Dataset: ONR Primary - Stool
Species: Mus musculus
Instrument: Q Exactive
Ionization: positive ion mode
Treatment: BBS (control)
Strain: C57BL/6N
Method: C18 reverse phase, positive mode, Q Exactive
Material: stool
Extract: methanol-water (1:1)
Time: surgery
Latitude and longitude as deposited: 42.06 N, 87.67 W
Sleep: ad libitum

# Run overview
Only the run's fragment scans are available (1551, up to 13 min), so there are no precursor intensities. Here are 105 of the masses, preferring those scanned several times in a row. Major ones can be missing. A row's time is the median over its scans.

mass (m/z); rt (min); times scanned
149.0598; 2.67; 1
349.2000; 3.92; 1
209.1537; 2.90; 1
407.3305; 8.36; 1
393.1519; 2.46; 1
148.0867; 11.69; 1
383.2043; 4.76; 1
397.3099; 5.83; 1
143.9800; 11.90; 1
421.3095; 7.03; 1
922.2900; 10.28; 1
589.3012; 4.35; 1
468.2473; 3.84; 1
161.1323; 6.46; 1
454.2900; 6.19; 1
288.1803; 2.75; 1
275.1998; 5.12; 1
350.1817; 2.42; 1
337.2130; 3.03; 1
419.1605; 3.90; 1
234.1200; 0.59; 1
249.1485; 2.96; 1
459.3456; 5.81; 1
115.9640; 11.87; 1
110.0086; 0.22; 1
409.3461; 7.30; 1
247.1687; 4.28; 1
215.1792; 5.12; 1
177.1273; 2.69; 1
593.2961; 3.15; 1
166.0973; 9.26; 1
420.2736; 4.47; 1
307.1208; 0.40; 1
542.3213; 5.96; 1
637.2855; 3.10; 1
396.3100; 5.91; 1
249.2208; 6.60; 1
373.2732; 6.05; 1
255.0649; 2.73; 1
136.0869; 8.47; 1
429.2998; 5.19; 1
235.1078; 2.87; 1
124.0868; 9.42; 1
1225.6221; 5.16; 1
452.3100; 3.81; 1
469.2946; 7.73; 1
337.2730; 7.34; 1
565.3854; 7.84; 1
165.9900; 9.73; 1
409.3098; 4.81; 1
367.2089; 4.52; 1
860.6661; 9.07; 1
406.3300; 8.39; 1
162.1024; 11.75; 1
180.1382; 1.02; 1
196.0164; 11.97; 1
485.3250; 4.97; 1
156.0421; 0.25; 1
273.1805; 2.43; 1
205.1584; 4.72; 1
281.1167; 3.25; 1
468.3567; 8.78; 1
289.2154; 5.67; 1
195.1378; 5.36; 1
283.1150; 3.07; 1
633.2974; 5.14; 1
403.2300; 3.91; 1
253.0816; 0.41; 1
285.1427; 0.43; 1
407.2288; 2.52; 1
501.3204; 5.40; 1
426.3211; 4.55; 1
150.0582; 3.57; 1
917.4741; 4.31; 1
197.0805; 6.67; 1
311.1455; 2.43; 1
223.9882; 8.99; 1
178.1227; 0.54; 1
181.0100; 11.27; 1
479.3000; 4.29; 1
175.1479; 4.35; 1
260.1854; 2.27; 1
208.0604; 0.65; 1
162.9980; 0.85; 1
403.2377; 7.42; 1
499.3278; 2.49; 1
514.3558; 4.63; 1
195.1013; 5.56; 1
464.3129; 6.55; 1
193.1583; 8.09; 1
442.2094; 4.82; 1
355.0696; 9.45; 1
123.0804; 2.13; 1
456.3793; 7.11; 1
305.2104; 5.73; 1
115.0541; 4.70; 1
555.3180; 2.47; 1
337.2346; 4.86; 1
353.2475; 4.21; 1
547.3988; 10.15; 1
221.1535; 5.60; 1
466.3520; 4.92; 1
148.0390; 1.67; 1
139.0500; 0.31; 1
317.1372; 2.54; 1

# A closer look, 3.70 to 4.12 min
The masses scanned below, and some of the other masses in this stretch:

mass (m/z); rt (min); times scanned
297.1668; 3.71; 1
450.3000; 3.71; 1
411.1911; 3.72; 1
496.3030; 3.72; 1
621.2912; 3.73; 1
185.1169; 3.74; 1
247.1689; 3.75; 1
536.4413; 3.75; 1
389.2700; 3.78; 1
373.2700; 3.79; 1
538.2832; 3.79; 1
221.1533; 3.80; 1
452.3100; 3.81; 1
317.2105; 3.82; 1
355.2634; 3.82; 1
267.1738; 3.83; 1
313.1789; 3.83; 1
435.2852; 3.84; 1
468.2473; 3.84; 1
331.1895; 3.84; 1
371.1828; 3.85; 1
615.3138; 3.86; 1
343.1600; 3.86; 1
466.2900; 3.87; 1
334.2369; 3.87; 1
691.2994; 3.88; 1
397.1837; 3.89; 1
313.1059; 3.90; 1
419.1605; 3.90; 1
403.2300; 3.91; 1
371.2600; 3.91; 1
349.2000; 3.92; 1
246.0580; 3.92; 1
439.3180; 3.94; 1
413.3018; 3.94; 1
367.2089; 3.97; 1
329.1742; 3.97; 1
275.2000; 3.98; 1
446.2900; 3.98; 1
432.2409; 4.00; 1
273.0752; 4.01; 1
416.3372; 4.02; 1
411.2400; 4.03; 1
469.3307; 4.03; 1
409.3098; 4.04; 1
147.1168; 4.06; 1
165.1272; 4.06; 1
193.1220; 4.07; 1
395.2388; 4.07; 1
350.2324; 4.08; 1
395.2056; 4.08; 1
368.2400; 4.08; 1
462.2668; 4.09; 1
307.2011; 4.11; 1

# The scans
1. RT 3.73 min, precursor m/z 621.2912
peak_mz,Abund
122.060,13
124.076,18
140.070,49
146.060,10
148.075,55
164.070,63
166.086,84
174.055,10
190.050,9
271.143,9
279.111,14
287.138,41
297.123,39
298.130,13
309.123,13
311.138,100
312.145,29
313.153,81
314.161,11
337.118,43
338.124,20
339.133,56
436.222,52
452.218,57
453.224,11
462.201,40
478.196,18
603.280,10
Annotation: C33H41N4O8+; most likely C33H40N4O8 as [M+H]+. No structure assigned. (p = 0.98). Likely class: Tetrapyrroles and derivatives.
Annotated peaks: 122.060 C7H8NO+; 124.076 C7H10NO+; 140.070 C7H10NO2+; 146.060 C9H8NO+; 148.075 C9H10NO+; 164.070 C9H10NO2+; 166.086 C9H12NO2+; 174.055 C10H8NO2+; 190.050 C10H8NO3+; 271.143 C16H19N2O2+; 279.111 C14H17NO5+•; 287.138 C16H19N2O3+; 297.123 C17H17N2O3+; 309.123 C18H17N2O3+; 311.138 C18H19N2O3+; 312.145 C15H22NO6+; 313.153 C18H21N2O3+; 337.118 C19H17N2O4+; 339.133 C19H19N2O4+; 436.222 C25H30N3O4+; 452.218 C25H30N3O5+; 453.224 C22H33N2O8+; 462.201 C26H28N3O5+; 478.196 C26H28N3O6+; 603.280 C33H39N4O7+ loss of H2O

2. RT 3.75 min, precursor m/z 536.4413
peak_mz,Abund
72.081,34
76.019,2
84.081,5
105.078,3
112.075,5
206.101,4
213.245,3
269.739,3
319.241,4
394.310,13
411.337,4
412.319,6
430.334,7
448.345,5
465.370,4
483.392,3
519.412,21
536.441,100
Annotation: C31H58N3O4+; most likely C31H57N3O4 as [M+H]+. No structure assigned.

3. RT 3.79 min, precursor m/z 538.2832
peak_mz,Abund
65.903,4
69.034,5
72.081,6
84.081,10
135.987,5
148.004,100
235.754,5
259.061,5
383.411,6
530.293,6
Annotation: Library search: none. No confident formula. Small ions: 84.081 C5H10N+, 72.081 C4H10N+, 69.034 C4H5O+.

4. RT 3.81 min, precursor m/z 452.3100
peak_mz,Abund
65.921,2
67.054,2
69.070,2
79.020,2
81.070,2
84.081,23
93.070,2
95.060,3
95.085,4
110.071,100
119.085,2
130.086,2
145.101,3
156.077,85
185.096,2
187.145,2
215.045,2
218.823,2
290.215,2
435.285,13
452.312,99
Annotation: The ion is best explained as C24H42N3O5+.
Annotated peaks: 84.081 C5H10N+; 95.085 C7H11+; 110.071 C5H8N3+; 156.077 C6H10N3O2+; 435.285 C24H39N2O5+ loss of NH3; 452.312 C24H42N3O5+ (precursor)

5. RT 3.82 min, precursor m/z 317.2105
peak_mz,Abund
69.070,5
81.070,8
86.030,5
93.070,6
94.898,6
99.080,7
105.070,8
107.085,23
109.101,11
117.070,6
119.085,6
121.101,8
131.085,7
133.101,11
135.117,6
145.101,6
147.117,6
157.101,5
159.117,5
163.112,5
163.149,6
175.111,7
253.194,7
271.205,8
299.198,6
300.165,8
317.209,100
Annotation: Composition C20H29O3+; not identified further. (p = 1.00).
Annotated peaks: 69.070 C5H9+; 81.070 C6H9+; 93.070 C7H9+; 99.080 C6H11O+; 105.070 C8H9+; 107.085 C8H11+; 109.101 C8H13+; 117.070 C9H9+; 119.085 C9H11+; 121.101 C9H13+; 131.085 C10H11+; 133.101 C10H13+; 135.117 C10H15+; 145.101 C11H13+; 147.117 C11H15+; 157.101 C12H13+; 159.117 C12H15+; 163.112 C11H15O+; 163.149 C12H19+; 253.194 C19H25+ loss of CH2O2 + H2O; 271.205 C19H27O+ loss of CH2O2; 317.209 C20H29O3+ (precursor)
Ranked candidates for C20H28O3 [M+H]+: C=C1C(=O)C23CCC4C(C)(C(=O)O)CCCC4(C)C2CCC1C3 0.06; C=CC1(C)CC2CCC3C(C)(C(=O)O)CCCC3(C)C2=CC1=O 0.05; C=C1C(=O)C23CCC1CC2C1(C)CCCC(C)(C(=O)O)C1CC3 0.05; hydroxyretinoate, CC(C=CC1=C(C)C(O)CCC1(C)C)=CC=CC(C)=CC(=O)O 0.04; other 0.80

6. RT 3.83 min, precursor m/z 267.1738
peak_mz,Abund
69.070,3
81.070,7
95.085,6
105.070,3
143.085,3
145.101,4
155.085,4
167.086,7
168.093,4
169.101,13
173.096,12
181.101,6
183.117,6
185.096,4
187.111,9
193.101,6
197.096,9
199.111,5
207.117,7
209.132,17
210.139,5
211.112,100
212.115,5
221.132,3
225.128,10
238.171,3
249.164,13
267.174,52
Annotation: Composition C19H23O+; not identified further. (p = 0.99).
Annotated peaks: 81.070 C6H9+; 95.085 C7H11+; 167.086 C13H11+; 169.101 C13H13+ loss of C6H10O; 173.096 C12H13O+ loss of C7H10; 181.101 C14H13+ loss of C5H10O; 183.117 C14H15+ loss of C5H8O; 187.111 C13H15O+ loss of C6H8; 193.101 C15H13+ loss of C4H10O; 197.096 C14H13O+ loss of C5H10; 199.111 C14H15O+ loss of C5H8; 207.117 C16H15+ loss of C3H8O; 209.132 C16H17+ loss of C3H6O; 211.112 C15H15O+ loss of C4H8; 225.128 C16H17O+ loss of C3H6; 249.164 C19H21+ loss of H2O; 267.174 C19H23O+ (precursor)

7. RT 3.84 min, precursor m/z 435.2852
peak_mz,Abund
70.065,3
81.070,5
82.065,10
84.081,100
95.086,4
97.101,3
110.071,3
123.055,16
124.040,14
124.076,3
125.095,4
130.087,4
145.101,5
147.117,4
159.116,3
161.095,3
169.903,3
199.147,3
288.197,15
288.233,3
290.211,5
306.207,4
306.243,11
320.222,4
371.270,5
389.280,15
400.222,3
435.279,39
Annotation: Composition C24H39N2O5+; not identified further. (p = 0.97).
Annotated peaks: 81.070 C6H9+; 82.065 C5H8N+; 84.081 C5H10N+; 123.055 C6H7N2O+; 124.040 C6H6NO2+; 130.087 C6H12NO2+; 145.101 C11H13+; 147.117 C11H15+; 288.197 C18H26NO2+; 290.211 C18H28NO2+; 306.243 C19H32NO2+; 320.222 C19H30NO3+; 371.270 C23H35N2O2+ loss of CH2O2 + H2O; 389.280 C23H37N2O3+ loss of CH2O2

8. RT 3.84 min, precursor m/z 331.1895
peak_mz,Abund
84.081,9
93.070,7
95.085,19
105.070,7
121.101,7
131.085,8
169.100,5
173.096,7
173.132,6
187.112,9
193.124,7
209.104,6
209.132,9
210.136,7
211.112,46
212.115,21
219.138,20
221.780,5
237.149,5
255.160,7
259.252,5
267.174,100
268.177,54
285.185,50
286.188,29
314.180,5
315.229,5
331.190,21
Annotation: Composition C20H27O4+; not identified further. (p = 0.97).
Annotated peaks: 93.070 C7H9+; 95.085 C7H11+; 105.070 C8H9+; 121.101 C9H13+; 131.085 C10H11+; 173.096 C12H13O+; 173.132 C13H17+; 187.112 C13H15O+; 209.132 C16H17+; 211.112 C15H15O+; 219.138 C14H19O2+; 237.149 C14H21O3+ loss of C6H6O; 267.174 C19H23O+ loss of CH2O2 + H2O; 285.185 C19H25O2+ loss of CH2O2; 331.190 C20H27O4+ (precursor)

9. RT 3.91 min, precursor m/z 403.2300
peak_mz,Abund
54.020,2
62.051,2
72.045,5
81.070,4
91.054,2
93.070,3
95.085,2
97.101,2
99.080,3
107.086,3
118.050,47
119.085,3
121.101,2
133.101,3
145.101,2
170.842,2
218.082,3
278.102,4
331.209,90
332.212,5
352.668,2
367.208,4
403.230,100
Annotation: C18H36NaO8+; most likely C18H36O8 as [M+Na]+. No structure assigned. (p = 0.93).
Annotated peaks: 81.070 C6H9+; 331.209 C15H32NaO6+ loss of C3H4O2; 403.230 C18H36NaO8+ (precursor)

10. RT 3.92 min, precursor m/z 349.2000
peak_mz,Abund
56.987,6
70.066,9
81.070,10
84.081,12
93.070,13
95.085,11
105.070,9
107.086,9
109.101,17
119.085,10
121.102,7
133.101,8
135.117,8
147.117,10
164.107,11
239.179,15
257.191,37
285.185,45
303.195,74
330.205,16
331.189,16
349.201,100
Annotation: The ion is best explained as C20H29O5+.
Annotated peaks: 81.070 C6H9+; 93.070 C7H9+; 95.085 C7H11+; 105.070 C8H9+; 107.086 C8H11+; 109.101 C8H13+; 119.085 C9H11+; 121.102 C9H13+; 133.101 C10H13+; 135.117 C10H15+; 147.117 C11H15+; 239.179 C18H23+; 257.191 C18H25O+ loss of C2H4O4; 285.185 C19H25O2+ loss of CH2O2 + H2O; 303.195 C19H27O3+ loss of CH2O2; 331.189 C20H27O4+ loss of H2O; 349.201 C20H29O5+ (precursor)

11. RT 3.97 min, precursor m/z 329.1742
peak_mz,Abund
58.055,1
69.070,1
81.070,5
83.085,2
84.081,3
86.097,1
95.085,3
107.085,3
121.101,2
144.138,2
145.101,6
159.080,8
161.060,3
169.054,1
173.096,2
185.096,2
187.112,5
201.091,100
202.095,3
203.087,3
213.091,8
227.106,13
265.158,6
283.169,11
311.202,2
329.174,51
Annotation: Level 3: related to the [M+H]+ ion of 1,4a-dimethyl-9-oxo-7-propan-2-yl-3,4,10,10a-tetrahydro-2H-phenanthrene-1-carboxylic acid, CC(C)c1ccc2c(c1)C(=O)CC1C(C)(C(=O)O)CCCC21C, with +O -H2 (+13.9793 Da). That gives C20H24O4 ([M+H]+). The formula is firmer than the structure.
Annotated peaks: 107.085 C8H11+; 161.060 C10H9O2+; 173.096 C12H13O+; 187.112 C13H15O+; 201.091 C13H13O2+; 213.091 C14H13O2+; 227.106 C15H15O2+; 265.158 C19H21O+ loss of CH2O2 + H2O; 283.169 C19H23O2+ loss of CH2O2; 329.174 C20H25O4+ (precursor)

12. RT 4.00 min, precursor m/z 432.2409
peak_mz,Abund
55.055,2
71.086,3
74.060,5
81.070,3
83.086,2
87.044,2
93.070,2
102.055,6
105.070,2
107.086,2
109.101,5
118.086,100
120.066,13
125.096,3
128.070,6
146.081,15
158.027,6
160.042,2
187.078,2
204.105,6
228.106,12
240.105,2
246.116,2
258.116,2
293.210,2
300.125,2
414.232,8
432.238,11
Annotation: Best ion formula, uncertain: C21H38NO6S+. This spectrum alone may not be enough to confirm it. (p = 0.52).
Annotated peaks: 74.060 C3H8NO+; 102.055 C4H8NO2+; 109.101 C8H13+; 118.086 C5H12NO2+; 120.066 C4H10NO3+; 128.070 C6H10NO2+; 146.081 C6H12NO3+; 158.027 C6H8NO2S+; 204.105 C9H18NO2S+; 228.106 C11H18NO2S+; 414.232 C21H36NO5S+ loss of H2O; 432.238 C21H38NO6S+ (precursor)

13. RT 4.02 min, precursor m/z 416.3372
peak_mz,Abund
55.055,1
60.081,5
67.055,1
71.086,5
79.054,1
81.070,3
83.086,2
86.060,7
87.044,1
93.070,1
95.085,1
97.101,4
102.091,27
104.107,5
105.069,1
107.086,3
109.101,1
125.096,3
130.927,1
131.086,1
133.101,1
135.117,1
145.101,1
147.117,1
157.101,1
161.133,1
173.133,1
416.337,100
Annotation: Best ion formula, uncertain: C23H46NO5+. (p = 0.85).
Annotated peaks: 55.055 C4H7+; 60.081 C3H10N+; 67.055 C5H7+; 71.086 C5H11+; 81.070 C6H9+; 83.086 C6H11+; 86.060 C4H8NO+; 87.044 C4H7O2+; 93.070 C7H9+; 95.085 C7H11+; 97.101 C7H13+; 102.091 C5H12NO+; 104.107 C5H14NO+; 105.069 C8H9+; 107.086 C8H11+; 109.101 C8H13+; 125.096 C8H13O+; 133.101 C10H13+; 135.117 C10H15+; 145.101 C11H13+; 157.101 C12H13+; 161.133 C12H17+; 416.337 C23H46NO5+ (precursor)

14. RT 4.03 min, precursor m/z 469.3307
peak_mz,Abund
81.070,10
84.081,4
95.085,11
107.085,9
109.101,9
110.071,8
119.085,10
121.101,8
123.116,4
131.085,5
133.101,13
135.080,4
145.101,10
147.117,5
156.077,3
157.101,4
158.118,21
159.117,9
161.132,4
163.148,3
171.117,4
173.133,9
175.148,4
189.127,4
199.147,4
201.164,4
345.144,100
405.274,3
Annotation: Composition C30H45O4+; not identified further. Some main peaks are unassigned, so the spectrum may be mixed.

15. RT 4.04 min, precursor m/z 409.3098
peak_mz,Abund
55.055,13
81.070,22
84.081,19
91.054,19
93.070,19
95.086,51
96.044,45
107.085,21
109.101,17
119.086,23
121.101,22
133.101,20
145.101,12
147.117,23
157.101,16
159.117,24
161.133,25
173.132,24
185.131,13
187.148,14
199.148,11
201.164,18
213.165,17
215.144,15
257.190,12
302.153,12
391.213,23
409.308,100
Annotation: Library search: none. No confident formula. Small ions: 173.132 C13H17+, 161.133 C12H17+, 159.117 C12H15+, 157.101 C12H13+, 147.117 C11H15+, 145.101 C11H13+, 133.101 C10H13+, 121.101 C9H13+, 119.086 C9H11+, 109.101 C8H13+, 107.085 C8H11+, 96.044 C5H6NO+, 95.086 C7H11+, 93.070 C7H9+, 91.054 C7H7+, 84.081 C5H10N+, 81.070 C6H9+.

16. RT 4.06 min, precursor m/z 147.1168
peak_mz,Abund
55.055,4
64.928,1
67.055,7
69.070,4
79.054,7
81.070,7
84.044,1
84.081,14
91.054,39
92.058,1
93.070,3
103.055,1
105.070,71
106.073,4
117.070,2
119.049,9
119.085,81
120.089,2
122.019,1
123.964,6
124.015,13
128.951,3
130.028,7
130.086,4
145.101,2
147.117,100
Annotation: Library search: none. No confident formula. Precursor loses C2H4 to 119.085, C3H6 to 105.070, C4H8 to 91.054. Small ions: 119.085 C9H11+, 105.070 C8H9+, 91.054 C7H7+, 81.070 C6H9+, 79.054 C6H7+, 67.055 C5H7+.

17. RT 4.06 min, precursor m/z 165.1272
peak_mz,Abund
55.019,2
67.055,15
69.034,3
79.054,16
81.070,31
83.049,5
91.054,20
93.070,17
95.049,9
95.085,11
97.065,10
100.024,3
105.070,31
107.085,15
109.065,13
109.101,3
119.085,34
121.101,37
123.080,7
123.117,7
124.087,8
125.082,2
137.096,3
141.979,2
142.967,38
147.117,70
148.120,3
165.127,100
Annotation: C11H17O+; most likely C11H16O as [M+H]+. No structure assigned. (p = 0.80). Likely class: Organooxygen compounds.
Annotated peaks: 67.055 C5H7+ loss of C6H10O; 79.054 C6H7+ loss of C5H10O; 81.070 C6H9+ loss of C5H8O; 83.049 C5H7O+ loss of C6H10; 91.054 C7H7+ loss of C4H10O; 93.070 C7H9+ loss of C4H8O; 95.049 C6H7O+ loss of C5H10; 95.085 C7H11+ loss of C4H6O; 97.065 C6H9O+ loss of C5H8; 105.070 C8H9+ loss of C3H8O; 107.085 C8H11+ loss of C3H6O; 109.065 C7H9O+ loss of C4H8; 109.101 C8H13+ loss of C3H4O; 119.085 C9H11+ loss of C2H6O; 121.101 C9H13+ loss of C2H4O; 123.080 C8H11O+ loss of C3H6; 123.117 C9H15+ loss of C2H2O; 137.096 C9H13O+ loss of C2H4; 147.117 C11H15+ loss of H2O; 165.127 C11H17O+ (precursor)
Ranked candidates for C11H16O [M+H]+: bicyclo[5.3.1]undec-7-en-2-one, O=C1CCCCC2=CCCC1C2 0.10; other 0.90

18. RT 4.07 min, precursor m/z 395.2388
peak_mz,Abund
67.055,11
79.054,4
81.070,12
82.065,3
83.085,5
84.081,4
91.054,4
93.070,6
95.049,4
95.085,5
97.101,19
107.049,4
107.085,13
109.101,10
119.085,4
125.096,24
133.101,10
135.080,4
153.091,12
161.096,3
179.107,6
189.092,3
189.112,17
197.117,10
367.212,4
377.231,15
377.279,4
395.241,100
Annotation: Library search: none. Candidate ion formulas, none certain: C17H35N2O8+, score 0.56. If right, neutral C17H34N2O8, [M+H]+. If C17H35N2O8+: fragments: 197.117 C11H17O3+, 189.112 C9H17O4+, 179.107 C11H15O2+, 161.096 C11H13O+, 153.091 C9H13O2+, 135.080 C9H11O+, 133.101 C10H13+, 125.096 C8H13O+, 119.085 C9H11+, 109.101 C8H13+, 107.085 C8H11+, 107.049 C7H7O+, 97.101 C7H13+, 95.085 C7H11+, 95.049 C6H7O+, 93.070 C7H9+, 91.054 C7H7+, 84.081 C5H10N+, 83.085 C6H11+, 82.065 C5H8N+, 81.070 C6H9+, 79.054 C6H7+, 67.055 C5H7+.

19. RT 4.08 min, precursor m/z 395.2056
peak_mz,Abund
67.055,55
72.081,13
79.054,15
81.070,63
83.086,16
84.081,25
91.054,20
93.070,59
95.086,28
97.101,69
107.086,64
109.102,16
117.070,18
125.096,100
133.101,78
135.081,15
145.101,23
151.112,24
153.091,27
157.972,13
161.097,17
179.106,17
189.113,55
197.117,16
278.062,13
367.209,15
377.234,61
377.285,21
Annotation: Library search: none. No confident formula. Small ions: 153.091 C9H13O2+, 151.112 C10H15O+, 145.101 C11H13+, 133.101 C10H13+, 117.070 C9H9+, 109.102 C8H13+, 107.086 C8H11+, 97.101 C7H13+, 95.086 C7H11+, 93.070 C7H9+, 91.054 C7H7+, 84.081 C5H10N+, 83.086 C6H11+, 81.070 C6H9+, 79.054 C6H7+, 72.081 C4H10N+, 67.055 C5H7+.

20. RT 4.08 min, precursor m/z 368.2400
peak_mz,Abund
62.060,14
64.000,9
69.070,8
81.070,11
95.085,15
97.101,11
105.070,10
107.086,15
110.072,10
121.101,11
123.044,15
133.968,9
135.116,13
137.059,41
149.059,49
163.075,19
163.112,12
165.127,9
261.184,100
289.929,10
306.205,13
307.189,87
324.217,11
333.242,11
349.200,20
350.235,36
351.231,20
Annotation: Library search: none. No confident formula. Small ions: 163.112 C11H15O+, 135.116 C10H15+, 123.044 C7H7O2+, 121.101 C9H13+, 107.086 C8H11+, 105.070 C8H9+, 97.101 C7H13+, 95.085 C7H11+, 81.070 C6H9+, 69.070 C5H9+, 62.060 C2H8NO+.

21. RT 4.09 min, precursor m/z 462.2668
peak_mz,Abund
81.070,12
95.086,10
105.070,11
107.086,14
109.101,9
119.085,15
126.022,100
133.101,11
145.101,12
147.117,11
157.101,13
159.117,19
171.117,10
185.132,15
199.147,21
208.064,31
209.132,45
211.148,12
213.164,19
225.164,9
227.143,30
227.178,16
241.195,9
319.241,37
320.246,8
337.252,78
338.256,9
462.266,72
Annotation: Best ion formula, uncertain: C26H40NO4S+. (p = 0.64).
Annotated peaks: 81.070 C6H9+; 95.086 C7H11+; 105.070 C8H9+; 107.086 C8H11+; 109.101 C8H13+; 119.085 C9H11+; 126.022 C2H8NO3S+; 133.101 C10H13+; 145.101 C11H13+; 147.117 C11H15+; 157.101 C12H13+; 159.117 C12H15+; 171.117 C13H15+; 185.132 C14H17+; 199.147 C15H19+; 208.064 C7H14NO4S+; 209.132 C16H17+; 211.148 C16H19+; 213.164 C16H21+; 225.164 C17H21+; 227.143 C16H19O+; 227.178 C17H23+; 241.195 C18H25+; 319.241 C24H31+; 337.252 C24H33O+; 462.266 C26H40NO4S+ (precursor)

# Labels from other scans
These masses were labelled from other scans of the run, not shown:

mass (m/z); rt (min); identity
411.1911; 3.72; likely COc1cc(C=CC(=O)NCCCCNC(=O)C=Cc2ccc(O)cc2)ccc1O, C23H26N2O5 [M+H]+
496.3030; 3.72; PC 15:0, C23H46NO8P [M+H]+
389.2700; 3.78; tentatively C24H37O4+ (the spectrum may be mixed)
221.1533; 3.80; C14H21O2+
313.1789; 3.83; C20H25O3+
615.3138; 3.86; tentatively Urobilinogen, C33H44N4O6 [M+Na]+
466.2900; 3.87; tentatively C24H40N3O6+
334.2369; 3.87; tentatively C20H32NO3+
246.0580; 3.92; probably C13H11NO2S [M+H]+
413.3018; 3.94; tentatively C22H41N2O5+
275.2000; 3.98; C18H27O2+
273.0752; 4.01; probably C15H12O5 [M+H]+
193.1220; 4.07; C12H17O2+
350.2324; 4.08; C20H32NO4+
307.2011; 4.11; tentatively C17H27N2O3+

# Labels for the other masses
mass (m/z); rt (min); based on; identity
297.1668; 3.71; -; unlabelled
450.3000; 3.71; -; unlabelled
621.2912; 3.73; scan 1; probably C33H40N4O8 [M+H]+
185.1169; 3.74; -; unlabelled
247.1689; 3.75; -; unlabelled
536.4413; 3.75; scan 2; probably C31H57N3O4 [M+H]+
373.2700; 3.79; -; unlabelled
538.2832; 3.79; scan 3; unlabelled
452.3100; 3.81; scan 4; C24H42N3O5+
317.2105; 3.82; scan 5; C20H29O3+
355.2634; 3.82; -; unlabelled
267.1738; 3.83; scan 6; C19H23O+
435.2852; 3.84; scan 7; C24H39N2O5+
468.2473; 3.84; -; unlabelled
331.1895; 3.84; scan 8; C20H27O4+
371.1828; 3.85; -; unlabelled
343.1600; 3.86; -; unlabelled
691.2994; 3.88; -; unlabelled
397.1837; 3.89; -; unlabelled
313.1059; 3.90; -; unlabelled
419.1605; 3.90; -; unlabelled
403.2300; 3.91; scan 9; probably C18H36O8 [M+Na]+
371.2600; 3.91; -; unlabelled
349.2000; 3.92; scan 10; C20H29O5+
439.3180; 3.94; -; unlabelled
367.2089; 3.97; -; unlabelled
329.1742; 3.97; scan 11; probably C20H24O4 [M+H]+
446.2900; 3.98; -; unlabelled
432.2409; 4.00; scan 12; tentatively C21H38NO6S+
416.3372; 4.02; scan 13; tentatively C23H46NO5+
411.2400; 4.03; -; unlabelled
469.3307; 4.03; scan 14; probably C30H45O4+ (the spectrum may be mixed)
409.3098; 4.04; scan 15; unlabelled
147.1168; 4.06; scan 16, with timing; probably [M+H-H2O]+ of the molecule that gives 165.1272 (C11H16O)
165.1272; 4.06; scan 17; probably C11H16O [M+H]+
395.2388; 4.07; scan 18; unlabelled
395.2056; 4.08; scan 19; unlabelled
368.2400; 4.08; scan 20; unlabelled
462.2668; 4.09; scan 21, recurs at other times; tentatively C26H40NO4S+ (perhaps background, or a peak's tail)

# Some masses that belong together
- At 4.06 min, 2 masses probably come from one molecule, C11H16O: 165.1272 [M+H]+ and 147.1168 [M+H-H2O]+.